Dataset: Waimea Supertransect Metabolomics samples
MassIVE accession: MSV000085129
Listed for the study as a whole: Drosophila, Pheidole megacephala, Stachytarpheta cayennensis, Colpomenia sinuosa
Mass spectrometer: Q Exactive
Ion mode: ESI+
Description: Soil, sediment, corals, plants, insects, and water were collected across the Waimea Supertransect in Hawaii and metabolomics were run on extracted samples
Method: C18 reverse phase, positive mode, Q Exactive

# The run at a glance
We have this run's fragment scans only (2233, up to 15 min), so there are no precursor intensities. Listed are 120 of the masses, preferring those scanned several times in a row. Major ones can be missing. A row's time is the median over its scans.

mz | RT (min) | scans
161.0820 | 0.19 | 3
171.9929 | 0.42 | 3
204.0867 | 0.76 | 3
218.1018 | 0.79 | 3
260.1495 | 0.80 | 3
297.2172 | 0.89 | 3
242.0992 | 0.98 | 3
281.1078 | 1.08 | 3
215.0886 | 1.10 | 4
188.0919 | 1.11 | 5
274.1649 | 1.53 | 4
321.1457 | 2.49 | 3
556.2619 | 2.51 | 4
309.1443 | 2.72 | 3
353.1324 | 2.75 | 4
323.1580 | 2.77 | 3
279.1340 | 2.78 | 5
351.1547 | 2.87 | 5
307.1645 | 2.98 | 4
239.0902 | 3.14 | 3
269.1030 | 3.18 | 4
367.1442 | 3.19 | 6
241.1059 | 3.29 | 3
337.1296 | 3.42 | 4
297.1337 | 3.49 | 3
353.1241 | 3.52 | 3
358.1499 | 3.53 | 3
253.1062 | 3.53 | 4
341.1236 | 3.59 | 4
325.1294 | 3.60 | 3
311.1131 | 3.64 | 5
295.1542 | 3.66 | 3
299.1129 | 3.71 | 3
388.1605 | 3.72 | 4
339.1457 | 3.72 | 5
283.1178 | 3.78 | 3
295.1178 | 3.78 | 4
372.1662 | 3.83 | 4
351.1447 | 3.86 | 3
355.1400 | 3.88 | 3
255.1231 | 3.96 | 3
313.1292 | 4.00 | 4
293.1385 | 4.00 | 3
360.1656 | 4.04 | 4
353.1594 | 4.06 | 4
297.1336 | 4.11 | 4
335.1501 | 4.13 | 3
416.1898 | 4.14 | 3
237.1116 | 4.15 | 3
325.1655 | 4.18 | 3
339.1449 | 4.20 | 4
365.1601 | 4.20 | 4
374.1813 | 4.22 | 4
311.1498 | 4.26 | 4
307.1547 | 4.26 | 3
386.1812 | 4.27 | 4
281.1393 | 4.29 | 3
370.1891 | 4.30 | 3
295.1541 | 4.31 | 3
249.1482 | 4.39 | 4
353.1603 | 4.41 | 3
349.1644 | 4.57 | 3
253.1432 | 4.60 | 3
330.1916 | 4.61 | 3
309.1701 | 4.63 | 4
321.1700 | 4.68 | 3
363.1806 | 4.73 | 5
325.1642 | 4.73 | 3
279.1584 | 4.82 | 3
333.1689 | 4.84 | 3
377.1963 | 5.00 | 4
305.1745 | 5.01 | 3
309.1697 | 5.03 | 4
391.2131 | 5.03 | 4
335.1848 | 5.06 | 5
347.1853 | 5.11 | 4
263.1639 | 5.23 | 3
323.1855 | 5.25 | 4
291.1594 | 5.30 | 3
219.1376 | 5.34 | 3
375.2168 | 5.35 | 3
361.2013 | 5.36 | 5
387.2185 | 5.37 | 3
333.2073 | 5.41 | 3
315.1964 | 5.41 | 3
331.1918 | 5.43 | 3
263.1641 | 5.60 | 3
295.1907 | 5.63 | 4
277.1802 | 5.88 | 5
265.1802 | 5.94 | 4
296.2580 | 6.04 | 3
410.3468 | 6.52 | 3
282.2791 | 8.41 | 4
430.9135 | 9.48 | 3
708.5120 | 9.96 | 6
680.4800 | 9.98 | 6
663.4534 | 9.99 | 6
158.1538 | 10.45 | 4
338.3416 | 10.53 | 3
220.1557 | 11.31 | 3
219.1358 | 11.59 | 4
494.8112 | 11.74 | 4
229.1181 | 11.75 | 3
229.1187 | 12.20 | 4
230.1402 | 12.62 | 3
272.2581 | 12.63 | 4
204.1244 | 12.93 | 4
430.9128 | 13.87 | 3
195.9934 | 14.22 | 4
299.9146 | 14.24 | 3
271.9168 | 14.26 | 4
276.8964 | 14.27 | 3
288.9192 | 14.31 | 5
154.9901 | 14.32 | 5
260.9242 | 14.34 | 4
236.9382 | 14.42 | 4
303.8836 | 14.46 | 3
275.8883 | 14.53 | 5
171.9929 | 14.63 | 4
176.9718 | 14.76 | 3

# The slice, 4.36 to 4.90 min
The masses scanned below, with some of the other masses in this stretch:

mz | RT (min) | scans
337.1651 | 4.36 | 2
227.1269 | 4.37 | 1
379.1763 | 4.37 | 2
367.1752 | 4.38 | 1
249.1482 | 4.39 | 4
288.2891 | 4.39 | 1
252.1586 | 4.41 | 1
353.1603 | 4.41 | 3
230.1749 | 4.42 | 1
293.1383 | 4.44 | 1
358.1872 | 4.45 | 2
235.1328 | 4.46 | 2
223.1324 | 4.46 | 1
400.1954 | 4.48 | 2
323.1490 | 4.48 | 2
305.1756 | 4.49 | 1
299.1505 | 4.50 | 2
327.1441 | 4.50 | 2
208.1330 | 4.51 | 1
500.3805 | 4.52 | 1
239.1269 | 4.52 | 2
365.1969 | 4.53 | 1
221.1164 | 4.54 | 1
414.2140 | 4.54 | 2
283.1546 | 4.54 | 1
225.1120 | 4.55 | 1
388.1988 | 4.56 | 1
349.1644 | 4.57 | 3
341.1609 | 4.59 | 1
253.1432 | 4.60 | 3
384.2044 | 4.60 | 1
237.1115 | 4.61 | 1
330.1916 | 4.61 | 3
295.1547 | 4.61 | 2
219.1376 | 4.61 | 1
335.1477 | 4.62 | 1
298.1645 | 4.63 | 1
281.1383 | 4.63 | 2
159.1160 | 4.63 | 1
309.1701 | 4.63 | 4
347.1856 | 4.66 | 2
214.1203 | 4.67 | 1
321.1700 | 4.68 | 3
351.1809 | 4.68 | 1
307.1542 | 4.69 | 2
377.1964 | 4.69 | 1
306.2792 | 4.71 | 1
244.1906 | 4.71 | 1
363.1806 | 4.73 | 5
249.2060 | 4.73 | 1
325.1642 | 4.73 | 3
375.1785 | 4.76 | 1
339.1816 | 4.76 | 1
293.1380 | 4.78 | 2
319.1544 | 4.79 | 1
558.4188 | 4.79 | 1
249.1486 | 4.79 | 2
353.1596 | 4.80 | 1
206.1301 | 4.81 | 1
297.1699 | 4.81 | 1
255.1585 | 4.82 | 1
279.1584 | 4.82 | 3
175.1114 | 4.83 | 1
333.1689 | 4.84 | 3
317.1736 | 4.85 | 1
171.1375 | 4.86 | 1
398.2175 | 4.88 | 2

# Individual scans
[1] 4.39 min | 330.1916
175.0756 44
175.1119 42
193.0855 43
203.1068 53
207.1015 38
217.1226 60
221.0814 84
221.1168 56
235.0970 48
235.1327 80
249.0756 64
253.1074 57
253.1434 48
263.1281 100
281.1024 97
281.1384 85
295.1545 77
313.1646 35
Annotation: Likely formula C16H24O6 ([M+NH4]+, ion C16H28NO6+). Estimated probability 0.95.
Peak formulas, by exact mass: 175.0756 C11H11O2+; 175.1119 C12H15O+; 203.1068 C13H15O2+; 217.1226 C14H17O2+; 221.1168 C13H17O3+; 235.0970 C13H15O4+; 235.1327 C14H19O3+; 253.1074 C13H17O5+; 253.1434 C14H21O4+ (loss of C2H7NO2); 263.1281 C15H19O4+; 281.1384 C15H21O5+; 295.1545 C16H23O5+ (loss of H2O + NH3); 313.1646 C16H25O6+ (loss of NH3)

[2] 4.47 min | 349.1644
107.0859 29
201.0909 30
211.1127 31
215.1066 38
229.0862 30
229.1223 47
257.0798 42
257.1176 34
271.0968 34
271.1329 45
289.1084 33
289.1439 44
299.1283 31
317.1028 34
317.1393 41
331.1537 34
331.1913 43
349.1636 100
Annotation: Composition C19H25O6+; not identified further. Estimated probability 1.00.
Peak formulas, by exact mass: 107.0859 C8H11+; 201.0909 C13H13O2+ (loss of C6H12O4); 211.1127 C15H15O+ (loss of C4H10O5); 215.1066 C14H15O2+ (loss of C5H10O4); 229.0862 C14H13O3+ (loss of C5H12O3); 229.1223 C15H17O2+ (loss of C4H8O4); 257.1176 C16H17O3+ (loss of C3H8O3); 271.0968 C16H15O4+; 271.1329 C17H19O3+ (loss of C2H6O3); 289.1084 C16H17O5+ (loss of C3H8O); 289.1439 C17H21O4+ (loss of C2H4O2); 299.1283 C18H19O4+; 317.1393 C18H21O5+ (loss of CH4O); 331.1537 C19H23O5+ (loss of H2O); 349.1636 precursor

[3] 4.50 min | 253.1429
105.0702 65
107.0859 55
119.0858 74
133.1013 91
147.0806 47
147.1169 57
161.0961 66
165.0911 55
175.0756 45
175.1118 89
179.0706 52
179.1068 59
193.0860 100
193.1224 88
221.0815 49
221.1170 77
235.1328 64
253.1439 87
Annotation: Likely formula C14H20O4 ([M+H]+, ion C14H21O4+). Estimated probability 0.77.
Peak formulas, by exact mass: 105.0702 C8H9+ (loss of C6H12O4); 107.0859 C8H11+ (loss of C6H10O4); 119.0858 C9H11+ (loss of C5H10O4); 133.1013 C10H13+ (loss of C4H8O4); 147.0806 C10H11O+ (loss of C4H10O3); 147.1169 C11H15+ (loss of C3H6O4); 161.0961 C11H13O+ (loss of C3H8O3); 165.0911 C10H13O2+ (loss of C4H8O2); 175.0756 C11H11O2+; 175.1118 C12H15O+ (loss of C2H6O3); 179.0706 C10H11O3+ (loss of C4H10O); 179.1068 C11H15O2+ (loss of C3H6O2); 193.0860 C11H13O3+ (loss of C3H8O); 193.1224 C12H17O2+ (loss of C2H4O2); 221.1170 C13H17O3+ (loss of CH4O); 235.1328 C14H19O3+ (loss of H2O); 253.1439 precursor

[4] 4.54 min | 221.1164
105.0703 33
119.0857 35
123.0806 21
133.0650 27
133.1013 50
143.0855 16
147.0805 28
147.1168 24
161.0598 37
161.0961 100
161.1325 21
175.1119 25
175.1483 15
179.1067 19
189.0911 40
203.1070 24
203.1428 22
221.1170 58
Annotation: Composition C13H17O3+; not identified further. Estimated probability 1.00.
Peak formulas, by exact mass: 105.0703 C8H9+ (loss of C5H8O3); 119.0857 C9H11+ (loss of C4H6O3); 123.0806 C8H11O+ (loss of C5H6O2); 133.0650 C9H9O+ (loss of C4H8O2); 133.1013 C10H13+ (loss of C3H4O3); 143.0855 C11H11+ (loss of C2H6O3); 147.0805 C10H11O+ (loss of C3H6O2); 147.1168 C11H15+ (loss of C2H2O3); 161.0598 C10H9O2+ (loss of C3H8O); 161.0961 C11H13O+ (loss of C2H4O2); 175.1119 C12H15O+ (loss of CH2O2); 179.1067 C11H15O2+ (loss of C2H2O); 189.0911 C12H13O2+ (loss of CH4O); 203.1070 C13H15O2+ (loss of H2O); 221.1170 precursor

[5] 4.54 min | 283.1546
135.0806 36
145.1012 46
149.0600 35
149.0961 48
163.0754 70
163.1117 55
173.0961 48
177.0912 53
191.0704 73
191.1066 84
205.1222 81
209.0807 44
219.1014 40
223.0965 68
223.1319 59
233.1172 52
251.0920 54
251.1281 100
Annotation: Likely formula C15H22O5 ([M+H]+, ion C15H23O5+). Estimated probability 0.90.
Peak formulas, by exact mass: 135.0806 C9H11O+ (loss of C6H12O4); 145.1012 C11H13+ (loss of C4H10O5); 149.0600 C9H9O2+ (loss of C6H14O3); 149.0961 C10H13O+ (loss of C5H10O4); 163.0754 C10H11O2+ (loss of C5H12O3); 163.1117 C11H15O+ (loss of C4H8O4); 173.0961 C12H13O+; 177.0912 C11H13O2+ (loss of C4H10O3); 191.1066 C12H15O2+ (loss of C3H8O3); 205.1222 C13H17O2+ (loss of C2H6O3); 209.0807 C11H13O4+ (loss of C4H10O); 219.1014 C13H15O3+; 223.0965 C12H15O4+ (loss of C3H8O); 233.1172 C14H17O3+; 251.1281 C14H19O4+ (loss of CH4O)

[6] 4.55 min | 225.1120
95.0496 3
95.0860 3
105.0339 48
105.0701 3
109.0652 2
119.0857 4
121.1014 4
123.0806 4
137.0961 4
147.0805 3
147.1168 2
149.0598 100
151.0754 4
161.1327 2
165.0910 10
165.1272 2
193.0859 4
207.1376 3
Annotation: Composition C12H17O4+; not identified further. Estimated probability 1.00. Likely class: Benzene and substituted derivatives.
Peak formulas, by exact mass: 105.0339 C7H5O+ (loss of C5H12O3); 119.0857 C9H11+ (loss of C3H6O4); 137.0961 C9H13O+ (loss of C3H4O3); 149.0598 C9H9O2+ (loss of C3H8O2); 151.0754 C9H11O2+ (loss of C3H6O2); 165.0910 C10H13O2+ (loss of C2H4O2); 193.0859 C11H13O3+ (loss of CH4O)

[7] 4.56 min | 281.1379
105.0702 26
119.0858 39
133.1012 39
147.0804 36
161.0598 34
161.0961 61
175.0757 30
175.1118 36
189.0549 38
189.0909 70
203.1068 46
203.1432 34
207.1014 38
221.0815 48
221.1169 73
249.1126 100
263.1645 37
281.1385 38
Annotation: Composition C15H21O5+; not identified further. Estimated probability 1.00.
Peak formulas, by exact mass: 105.0702 C8H9+ (loss of C7H12O5); 119.0858 C9H11+ (loss of C6H10O5); 133.1012 C10H13+ (loss of C5H8O5); 147.0804 C10H11O+ (loss of C5H10O4); 161.0598 C10H9O2+ (loss of C5H12O3); 161.0961 C11H13O+ (loss of C4H8O4); 175.0757 C11H11O2+ (loss of C4H10O3); 175.1118 C12H15O+ (loss of C3H6O4); 189.0909 C12H13O2+ (loss of C3H8O3); 203.1068 C13H15O2+ (loss of C2H6O3); 203.1432 C14H19O+ (loss of CH2O4); 207.1014 C12H15O3+ (loss of C3H6O2); 221.0815 C12H13O4+ (loss of C3H8O); 221.1169 C13H17O3+ (loss of C2H4O2); 249.1126 C14H17O4+ (loss of CH4O); 281.1385 precursor

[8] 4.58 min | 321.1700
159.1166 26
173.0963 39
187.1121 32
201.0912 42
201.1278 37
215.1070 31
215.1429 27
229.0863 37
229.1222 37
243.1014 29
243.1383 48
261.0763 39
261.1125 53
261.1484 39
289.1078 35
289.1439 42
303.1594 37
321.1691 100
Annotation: Composition C18H25O5+; not identified further. Estimated probability 0.99.
Peak formulas, by exact mass: 159.1166 C12H15+ (loss of C6H10O5); 173.0963 C12H13O+ (loss of C6H12O4); 187.1121 C13H15O+ (loss of C5H10O4); 201.0912 C13H13O2+ (loss of C5H12O3); 201.1278 C14H17O+ (loss of C4H8O4); 215.1070 C14H15O2+ (loss of C4H10O3); 215.1429 C15H19O+ (loss of C3H6O4); 229.1222 C15H17O2+ (loss of C3H8O3); 243.1014 C15H15O3+; 243.1383 C16H19O2+ (loss of C2H6O3); 261.1125 C15H17O4+ (loss of C3H8O); 261.1484 C16H21O3+ (loss of C2H4O2); 289.1439 C17H21O4+ (loss of CH4O); 303.1594 C18H23O4+ (loss of H2O); 321.1691 precursor

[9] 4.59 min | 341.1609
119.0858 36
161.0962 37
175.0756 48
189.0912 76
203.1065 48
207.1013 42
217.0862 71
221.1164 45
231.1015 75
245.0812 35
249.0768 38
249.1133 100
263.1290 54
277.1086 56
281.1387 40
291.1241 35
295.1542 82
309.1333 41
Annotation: Likely formula C17H24O7 ([M+H]+, ion C17H25O7+). Estimated probability 0.93.
Peak formulas, by exact mass: 119.0858 C9H11+; 161.0962 C11H13O+ (loss of C6H12O6); 175.0756 C11H11O2+ (loss of C6H14O5); 189.0912 C12H13O2+ (loss of C5H12O5); 203.1065 C13H15O2+ (loss of C4H10O5); 207.1013 C12H15O3+ (loss of C5H10O4); 231.1015 C14H15O3+; 245.0812 C14H13O4+; 249.1133 C14H17O4+ (loss of C3H8O3); 263.1290 C15H19O4+ (loss of C2H6O3); 277.1086 C15H17O5+; 281.1387 C15H21O5+ (loss of C2H4O2); 291.1241 C16H19O5+; 295.1542 C16H23O5+ (loss of CH2O2); 309.1333 C16H21O6+ (loss of CH4O)

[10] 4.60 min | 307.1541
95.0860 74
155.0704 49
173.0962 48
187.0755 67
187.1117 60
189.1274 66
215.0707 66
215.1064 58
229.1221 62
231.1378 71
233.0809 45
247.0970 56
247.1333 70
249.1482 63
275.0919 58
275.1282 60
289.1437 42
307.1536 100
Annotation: Composition C17H23O5+; not identified further. Estimated probability 0.99.
Peak formulas, by exact mass: 95.0860 C7H11+; 155.0704 C8H11O3+ (loss of C9H12O2); 173.0962 C12H13O+ (loss of C5H10O4); 187.0755 C12H11O2+ (loss of C5H12O3); 187.1117 C13H15O+ (loss of C4H8O4); 189.1274 C13H17O+ (loss of C4H6O4); 215.1064 C14H15O2+ (loss of C3H8O3); 229.1221 C15H17O2+ (loss of C2H6O3); 231.1378 C15H19O2+ (loss of C2H4O3); 233.0809 C13H13O4+ (loss of C4H10O); 247.0970 C14H15O4+ (loss of C3H8O); 247.1333 C15H19O3+ (loss of C2H4O2); 249.1482 C15H21O3+ (loss of C2H2O2); 275.1282 C16H19O4+ (loss of CH4O); 289.1437 C17H21O4+ (loss of H2O); 307.1536 precursor

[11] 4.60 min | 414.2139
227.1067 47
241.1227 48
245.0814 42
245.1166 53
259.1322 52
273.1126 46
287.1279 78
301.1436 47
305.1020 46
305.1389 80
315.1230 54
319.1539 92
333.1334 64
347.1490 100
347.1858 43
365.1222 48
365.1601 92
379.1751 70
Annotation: Likely formula C20H28O8 ([M+NH4]+, ion C20H32NO8+). Estimated probability 0.95.
Peak formulas, by exact mass: 227.1067 C15H15O2+; 287.1279 C17H19O4+; 301.1436 C18H21O4+; 305.1389 C17H21O5+; 315.1230 C18H19O5+; 319.1539 C18H23O5+; 333.1334 C18H21O6+; 347.1490 C19H23O6+; 365.1601 C19H25O7+; 379.1751 C20H27O7+ (loss of H2O + NH3)

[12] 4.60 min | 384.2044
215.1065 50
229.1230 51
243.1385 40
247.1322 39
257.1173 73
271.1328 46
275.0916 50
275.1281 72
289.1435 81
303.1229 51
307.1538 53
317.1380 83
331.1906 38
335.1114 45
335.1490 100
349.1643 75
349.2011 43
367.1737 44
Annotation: Likely formula C19H26O7 ([M+NH4]+, ion C19H30NO7+). Estimated probability 0.96.
Peak formulas, by exact mass: 243.1385 C16H19O2+; 247.1322 C15H19O3+ (loss of C4H11NO4); 257.1173 C16H17O3+; 271.1328 C17H19O3+; 275.1281 C16H19O4+; 289.1435 C17H21O4+; 303.1229 C17H19O5+; 307.1538 C17H23O5+ (loss of C2H7NO2); 317.1380 C18H21O5+; 335.1490 C18H23O6+; 349.1643 C19H25O6+ (loss of H2O + NH3)

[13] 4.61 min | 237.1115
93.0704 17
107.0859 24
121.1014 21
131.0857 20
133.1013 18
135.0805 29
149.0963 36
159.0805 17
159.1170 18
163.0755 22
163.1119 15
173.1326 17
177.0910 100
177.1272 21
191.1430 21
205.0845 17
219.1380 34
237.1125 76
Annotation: Composition C13H17O4+; not identified further. Estimated probability 1.00.
Peak formulas, by exact mass: 93.0704 C7H9+ (loss of C6H8O4); 107.0859 C8H11+ (loss of C5H6O4); 121.1014 C9H13+ (loss of C4H4O4); 131.0857 C10H11+ (loss of C3H6O4); 133.1013 C10H13+ (loss of C3H4O4); 135.0805 C9H11O+ (loss of C4H6O3); 149.0963 C10H13O+ (loss of C3H4O3); 159.0805 C11H11O+ (loss of C2H6O3); 159.1170 C12H15+ (loss of CH2O4); 163.0755 C10H11O2+ (loss of C3H6O2); 163.1119 C11H15O+ (loss of C2H2O3); 177.0910 C11H13O2+ (loss of C2H4O2); 237.1125 precursor

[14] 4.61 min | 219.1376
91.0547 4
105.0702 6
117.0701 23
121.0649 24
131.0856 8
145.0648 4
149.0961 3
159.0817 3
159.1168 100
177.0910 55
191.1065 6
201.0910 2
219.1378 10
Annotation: Composition C14H19O2+; not identified further. Estimated probability 1.00.
Peak formulas, by exact mass: 91.0547 C7H7+ (loss of C7H12O2); 105.0702 C8H9+ (loss of C6H10O2); 117.0701 C9H9+ (loss of C5H10O2); 121.0649 C8H9O+ (loss of C6H10O); 131.0856 C10H11+ (loss of C4H8O2); 145.0648 C10H9O+ (loss of C4H10O); 159.1168 C12H15+ (loss of C2H4O2); 177.0910 C11H13O2+ (loss of C3H6); 191.1065 C12H15O2+ (loss of C2H4); 219.1378 precursor

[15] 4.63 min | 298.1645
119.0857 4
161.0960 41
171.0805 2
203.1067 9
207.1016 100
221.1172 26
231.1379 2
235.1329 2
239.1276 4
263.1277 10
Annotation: Composition C15H24NO5+; not identified further. Estimated probability 0.96.
Peak formulas, by exact mass: 161.0960 C11H13O+ (loss of C4H11NO4); 203.1067 C13H15O2+; 207.1016 C12H15O3+ (loss of C3H9NO2); 221.1172 C13H17O3+ (loss of C2H7NO2); 263.1277 C15H19O4+ (loss of H2O + NH3)

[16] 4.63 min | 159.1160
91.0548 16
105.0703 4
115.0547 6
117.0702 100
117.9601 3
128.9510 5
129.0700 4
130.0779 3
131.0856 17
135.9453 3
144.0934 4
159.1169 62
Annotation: Composition C12H15+; not identified further. Estimated probability 0.99.
Peak formulas, by exact mass: 91.0548 C7H7+ (loss of C5H8); 105.0703 C8H9+ (loss of C4H6); 115.0547 C9H7+ (loss of C3H8); 117.0702 C9H9+ (loss of C3H6); 131.0856 C10H11+ (loss of C2H4); 159.1169 precursor

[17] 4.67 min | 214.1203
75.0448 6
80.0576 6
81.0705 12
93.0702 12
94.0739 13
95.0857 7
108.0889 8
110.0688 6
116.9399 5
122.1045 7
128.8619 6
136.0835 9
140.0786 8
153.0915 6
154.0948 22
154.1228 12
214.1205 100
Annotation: By mass alone: 95.0857 C7H11+, 93.0702 C7H9+, 81.0705 C6H9+, 75.0448 C3H7O2+.

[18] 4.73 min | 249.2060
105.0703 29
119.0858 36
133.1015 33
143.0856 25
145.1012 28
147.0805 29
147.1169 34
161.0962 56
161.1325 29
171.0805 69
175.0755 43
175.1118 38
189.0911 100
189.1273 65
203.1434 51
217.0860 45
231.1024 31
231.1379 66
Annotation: Tentative composition C13H29O4+. This scan alone may not settle the call. Much of the strong signal is not assigned to this ion.

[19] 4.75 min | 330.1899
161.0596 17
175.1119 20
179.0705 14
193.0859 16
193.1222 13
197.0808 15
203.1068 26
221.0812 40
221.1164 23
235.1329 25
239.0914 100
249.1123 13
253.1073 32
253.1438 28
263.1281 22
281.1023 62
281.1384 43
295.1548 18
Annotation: Likely formula C16H24O6 ([M+NH4]+, ion C16H28NO6+). Estimated probability 0.99.
Peak formulas, by exact mass: 161.0596 C10H9O2+; 175.1119 C12H15O+; 179.0705 C10H11O3+; 193.1222 C12H17O2+ (loss of C4H11NO4); 197.0808 C10H13O4+ (loss of C6H15NO2); 203.1068 C13H15O2+; 235.1329 C14H19O3+; 249.1123 C14H17O4+; 253.1073 C13H17O5+; 253.1438 C14H21O4+ (loss of C2H7NO2); 263.1281 C15H19O4+; 281.1384 C15H21O5+; 295.1548 C16H23O5+ (loss of H2O + NH3)

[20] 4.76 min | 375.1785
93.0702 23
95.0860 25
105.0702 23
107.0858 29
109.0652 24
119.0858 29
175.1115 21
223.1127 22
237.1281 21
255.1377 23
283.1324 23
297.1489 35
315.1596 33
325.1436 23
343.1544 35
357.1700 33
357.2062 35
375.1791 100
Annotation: Composition C21H27O6+; not identified further. Estimated probability 1.00.
Peak formulas, by exact mass: 93.0702 C7H9+; 95.0860 C7H11+; 105.0702 C8H9+; 107.0858 C8H11+; 109.0652 C7H9O+; 119.0858 C9H11+; 175.1115 C12H15O+; 223.1127 C16H15O+ (loss of C5H12O5); 237.1281 C17H17O+ (loss of C4H10O5); 255.1377 C17H19O2+ (loss of C4H8O4); 283.1324 C18H19O3+ (loss of C3H8O3); 297.1489 C19H21O3+ (loss of C2H6O3); 315.1596 C19H23O4+ (loss of C2H4O2); 325.1436 C20H21O4+; 343.1544 C20H23O5+ (loss of CH4O); 357.1700 C21H25O5+ (loss of H2O); 375.1791 precursor

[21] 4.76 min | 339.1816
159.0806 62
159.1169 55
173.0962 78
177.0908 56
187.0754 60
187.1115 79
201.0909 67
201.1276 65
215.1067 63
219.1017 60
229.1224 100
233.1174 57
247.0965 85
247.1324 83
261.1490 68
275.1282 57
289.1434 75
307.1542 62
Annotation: Likely formula C18H26O6 ([M+H]+, ion C18H27O6+). Estimated probability 0.85.
Peak formulas, by exact mass: 159.0806 C11H11O+ (loss of C7H16O5); 159.1169 C12H15+ (loss of C6H12O6); 173.0962 C12H13O+ (loss of C6H14O5); 177.0908 C11H13O2+ (loss of C7H14O4); 187.1115 C13H15O+ (loss of C5H12O5); 201.1276 C14H17O+ (loss of C4H10O5); 219.1017 C13H15O3+ (loss of C5H12O3); 229.1224 C15H17O2+; 233.1174 C14H17O3+ (loss of C4H10O3); 247.1324 C15H19O3+ (loss of C3H8O3); 261.1490 C16H21O3+ (loss of C2H6O3); 275.1282 C16H19O4+; 289.1434 C17H21O4+; 307.1542 C17H23O5+ (loss of CH4O)

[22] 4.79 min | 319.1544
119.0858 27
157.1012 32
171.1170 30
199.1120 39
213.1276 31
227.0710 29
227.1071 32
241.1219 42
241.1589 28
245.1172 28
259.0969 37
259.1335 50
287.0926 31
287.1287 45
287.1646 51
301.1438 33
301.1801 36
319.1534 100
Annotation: Composition C18H23O5+; not identified further. Estimated probability 1.00.
Peak formulas, by exact mass: 119.0858 C9H11+; 157.1012 C12H13+ (loss of C6H10O5); 171.1170 C13H15+ (loss of C5H8O5); 199.1120 C14H15O+ (loss of C4H8O4); 213.1276 C15H17O+ (loss of C3H6O4); 227.1071 C15H15O2+ (loss of C3H8O3); 241.1219 C16H17O2+ (loss of C2H6O3); 241.1589 C17H21O+ (loss of CH2O4); 245.1172 C15H17O3+ (loss of C3H6O2); 259.0969 C15H15O4+ (loss of C3H8O); 259.1335 C16H19O3+ (loss of C2H4O2); 287.1287 C17H19O4+ (loss of CH4O); 301.1438 C18H21O4+ (loss of H2O); 319.1534 precursor

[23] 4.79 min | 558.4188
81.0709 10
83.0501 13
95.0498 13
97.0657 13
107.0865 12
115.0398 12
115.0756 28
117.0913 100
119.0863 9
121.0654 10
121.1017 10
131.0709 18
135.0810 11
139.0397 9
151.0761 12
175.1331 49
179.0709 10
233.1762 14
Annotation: Likely PPG (9), CC(O)COC(C)COC(C)COC(C)COC(C)COC(C)COC(C)COC(C)COC(C)CO or a close isomer (C27H56O10, [M+NH4]+). Estimated probability 0.70. Likely class: Organooxygen compounds. This scan alone may not settle the call.
Chance of each structure for C27H56O10 [M+NH4]+: PPG (9), CC(O)COC(C)COC(C)COC(C)COC(C)COC(C)COC(C)COC(C)COC(C)CO: 0.29; not listed: 0.71
Peak formulas, by exact mass: 81.0709 C6H9+; 83.0501 C5H7O+; 95.0498 C6H7O+; 97.0657 C6H9O+; 107.0865 C8H11+; 115.0398 C5H7O3+; 115.0756 C6H11O2+; 117.0913 C6H13O2+; 119.0863 C9H11+; 121.0654 C8H9O+; 121.1017 C9H13+; 131.0709 C6H11O3+; 135.0810 C9H11O+; 139.0397 C7H7O3+; 151.0761 C9H11O2+; 175.1331 C9H19O3+; 179.0709 C10H11O3+; 233.1762 C12H25O4+

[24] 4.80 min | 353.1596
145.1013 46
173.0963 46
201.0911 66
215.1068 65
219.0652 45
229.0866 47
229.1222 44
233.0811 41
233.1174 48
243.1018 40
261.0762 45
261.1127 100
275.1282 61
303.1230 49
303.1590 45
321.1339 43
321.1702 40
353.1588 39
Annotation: Likely formula C18H24O7 ([M+H]+, ion C18H25O7+). Estimated probability 0.82.
Peak formulas, by exact mass: 145.1013 C11H13+; 173.0963 C12H13O+ (loss of C6H12O6); 201.0911 C13H13O2+ (loss of C5H12O5); 215.1068 C14H15O2+ (loss of C4H10O5); 219.0652 C12H11O4+ (loss of C6H14O3); 229.1222 C15H17O2+ (loss of C3H8O5); 233.0811 C13H13O4+ (loss of C5H12O3); 233.1174 C14H17O3+ (loss of C4H8O4); 243.1018 C15H15O3+; 261.1127 C15H17O4+ (loss of C3H8O3); 275.1282 C16H19O4+ (loss of C2H6O3); 303.1230 C17H19O5+; 321.1339 C17H21O6+ (loss of CH4O); 353.1588 precursor

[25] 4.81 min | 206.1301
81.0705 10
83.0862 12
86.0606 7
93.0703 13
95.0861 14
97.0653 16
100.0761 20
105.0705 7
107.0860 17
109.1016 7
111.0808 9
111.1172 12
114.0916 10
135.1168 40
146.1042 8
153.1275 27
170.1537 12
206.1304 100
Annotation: Tentative composition C10H21ClNO+. Estimated probability 0.80.
Peak formulas, by exact mass: 81.0705 C6H9+; 83.0862 C6H11+ (loss of C4H10ClNO); 86.0606 C4H8NO+ (loss of C6H13Cl); 93.0703 C7H9+; 95.0861 C7H11+; 97.0653 C6H9O+; 100.0761 C5H10NO+ (loss of C5H11Cl); 107.0860 C8H11+; 109.1016 C8H13+; 111.0808 C7H11O+; 111.1172 C8H15+ (loss of C2H6ClNO); 114.0916 C6H12NO+ (loss of C4H9Cl); 170.1537 C10H20NO+ (loss of HCl); 206.1304 precursor

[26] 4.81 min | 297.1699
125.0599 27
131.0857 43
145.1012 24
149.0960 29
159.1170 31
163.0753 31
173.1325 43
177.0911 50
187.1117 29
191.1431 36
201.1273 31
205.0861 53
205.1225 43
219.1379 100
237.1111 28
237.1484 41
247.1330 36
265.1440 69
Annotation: Composition C16H25O5+; not identified further. Estimated probability 0.99.
Peak formulas, by exact mass: 125.0599 C7H9O2+ (loss of C9H16O3); 131.0857 C10H11+ (loss of C6H14O5); 145.1012 C11H13+ (loss of C5H12O5); 149.0960 C10H13O+ (loss of C6H12O4); 159.1170 C12H15+ (loss of C4H10O5); 163.0753 C10H11O2+ (loss of C6H14O3); 173.1325 C13H17+ (loss of C3H8O5); 177.0911 C11H13O2+ (loss of C5H12O3); 187.1117 C13H15O+; 191.1431 C13H19O+ (loss of C3H6O4); 201.1273 C14H17O+; 205.1225 C13H17O2+ (loss of C3H8O3); 219.1379 C14H19O2+ (loss of C2H6O3); 237.1484 C14H21O3+ (loss of C2H4O2); 247.1330 C15H19O3+; 265.1440 C15H21O4+ (loss of CH4O)

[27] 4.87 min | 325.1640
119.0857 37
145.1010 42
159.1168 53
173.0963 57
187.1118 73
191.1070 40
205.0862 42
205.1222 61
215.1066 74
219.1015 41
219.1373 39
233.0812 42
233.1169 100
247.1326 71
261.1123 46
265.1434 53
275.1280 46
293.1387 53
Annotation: Likely formula C17H24O6 ([M+H]+, ion C17H25O6+). Estimated probability 0.89.
Peak formulas, by exact mass: 119.0857 C9H11+; 145.1010 C11H13+ (loss of C6H12O6); 159.1168 C12H15+ (loss of C5H10O6); 173.0963 C12H13O+ (loss of C5H12O5); 187.1118 C13H15O+ (loss of C4H10O5); 191.1070 C12H15O2+ (loss of C5H10O4); 205.0862 C12H13O3+ (loss of C5H12O3); 205.1222 C13H17O2+ (loss of C4H8O4); 215.1066 C14H15O2+; 219.1015 C13H15O3+ (loss of C4H10O3); 219.1373 C14H19O2+ (loss of C3H6O4); 233.1169 C14H17O3+ (loss of C3H8O3); 247.1326 C15H19O3+ (loss of C2H6O3); 261.1123 C15H17O4+; 265.1434 C15H21O4+ (loss of C2H4O2); 275.1280 C16H19O4+; 293.1387 C16H21O5+ (loss of CH4O)

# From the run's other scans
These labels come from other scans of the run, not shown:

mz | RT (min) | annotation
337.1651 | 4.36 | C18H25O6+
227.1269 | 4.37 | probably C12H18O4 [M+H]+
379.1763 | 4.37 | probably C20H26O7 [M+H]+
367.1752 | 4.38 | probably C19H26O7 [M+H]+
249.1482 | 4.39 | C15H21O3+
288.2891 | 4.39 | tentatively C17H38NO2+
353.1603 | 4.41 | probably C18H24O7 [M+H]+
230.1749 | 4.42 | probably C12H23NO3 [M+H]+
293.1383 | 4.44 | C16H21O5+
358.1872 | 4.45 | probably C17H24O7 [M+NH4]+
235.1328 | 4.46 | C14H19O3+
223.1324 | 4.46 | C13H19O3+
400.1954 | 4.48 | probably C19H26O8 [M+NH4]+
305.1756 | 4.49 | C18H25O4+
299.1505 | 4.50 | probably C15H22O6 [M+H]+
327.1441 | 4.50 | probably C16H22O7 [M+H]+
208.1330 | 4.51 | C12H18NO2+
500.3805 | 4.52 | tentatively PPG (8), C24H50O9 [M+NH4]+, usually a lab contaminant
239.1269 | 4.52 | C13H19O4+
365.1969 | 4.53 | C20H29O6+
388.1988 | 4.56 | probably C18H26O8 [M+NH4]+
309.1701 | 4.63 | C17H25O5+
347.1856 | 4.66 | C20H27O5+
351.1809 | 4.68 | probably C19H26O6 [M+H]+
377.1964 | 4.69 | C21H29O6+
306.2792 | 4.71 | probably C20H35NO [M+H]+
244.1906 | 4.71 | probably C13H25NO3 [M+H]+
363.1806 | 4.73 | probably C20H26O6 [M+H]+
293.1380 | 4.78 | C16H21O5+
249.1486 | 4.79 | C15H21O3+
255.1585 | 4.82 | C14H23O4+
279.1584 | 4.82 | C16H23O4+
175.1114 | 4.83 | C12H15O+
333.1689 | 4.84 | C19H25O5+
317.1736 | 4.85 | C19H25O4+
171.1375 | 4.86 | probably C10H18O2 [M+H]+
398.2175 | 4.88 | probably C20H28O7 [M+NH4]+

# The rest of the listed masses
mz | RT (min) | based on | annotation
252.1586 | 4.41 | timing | probably [M+Na]+ of the molecule that gives 230.1749 (C12H23NO3)
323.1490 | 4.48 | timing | probably [M+H-H2O]+ of the molecule that gives 358.1872 (C17H24O7)
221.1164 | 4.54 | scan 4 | C13H17O3+
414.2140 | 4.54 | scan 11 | probably C20H28O8 [M+NH4]+
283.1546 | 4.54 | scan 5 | probably C15H22O5 [M+H]+
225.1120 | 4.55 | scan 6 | C12H17O4+
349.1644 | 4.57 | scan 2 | C19H25O6+
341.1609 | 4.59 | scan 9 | probably C17H24O7 [M+H]+
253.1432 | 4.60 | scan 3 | probably C14H20O4 [M+H]+
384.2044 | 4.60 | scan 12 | probably C19H26O7 [M+NH4]+
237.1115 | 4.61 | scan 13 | C13H17O4+
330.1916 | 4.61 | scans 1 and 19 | probably C16H24O6 [M+NH4]+
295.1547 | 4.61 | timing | probably [M+H-H2O]+ of the molecule that gives 330.1916 (C16H24O6)
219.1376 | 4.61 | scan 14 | C14H19O2+
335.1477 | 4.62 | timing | probably [M+Na]+ of the molecule that gives 330.1916 (C16H24O6)
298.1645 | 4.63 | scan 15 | C15H24NO5+
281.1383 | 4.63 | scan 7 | C15H21O5+
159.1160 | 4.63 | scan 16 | C12H15+
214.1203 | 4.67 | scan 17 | no label
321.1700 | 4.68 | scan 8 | C18H25O5+
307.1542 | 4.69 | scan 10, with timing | probably [M+H-H2O]+ of the molecule that gives 325.1642 (C17H24O6)
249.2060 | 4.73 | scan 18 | tentatively C13H29O4+ (the spectrum may be mixed)
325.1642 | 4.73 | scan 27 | probably C17H24O6 [M+H]+
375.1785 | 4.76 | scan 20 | C21H27O6+
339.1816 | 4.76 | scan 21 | probably C18H26O6 [M+H]+
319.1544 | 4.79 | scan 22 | C18H23O5+
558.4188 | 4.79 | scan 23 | likely PPG (9) or an isomer, C27H56O10 [M+NH4]+, usually a lab contaminant
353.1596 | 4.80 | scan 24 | probably C18H24O7 [M+H]+
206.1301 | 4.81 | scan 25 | tentatively C10H21ClNO+
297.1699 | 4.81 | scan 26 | C16H25O5+

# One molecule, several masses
- At 4.42 min, 2 masses probably come from one molecule, C12H23NO3: 230.1749 [M+H]+ and 252.1586 [M+Na]+.
- At 4.45 min, 2 masses probably come from one molecule, C17H24O7: 358.1872 [M+NH4]+ and 323.1490 [M+H-H2O]+.
- At 4.61 min, 3 masses probably come from one molecule, C16H24O6: 330.1916 [M+NH4]+, 335.1477 [M+Na]+ and 295.1547 [M+H-H2O]+.
- At 4.73 min, 2 masses probably come from one molecule, C17H24O6: 325.1642 [M+H]+ and 307.1542 [M+H-H2O]+.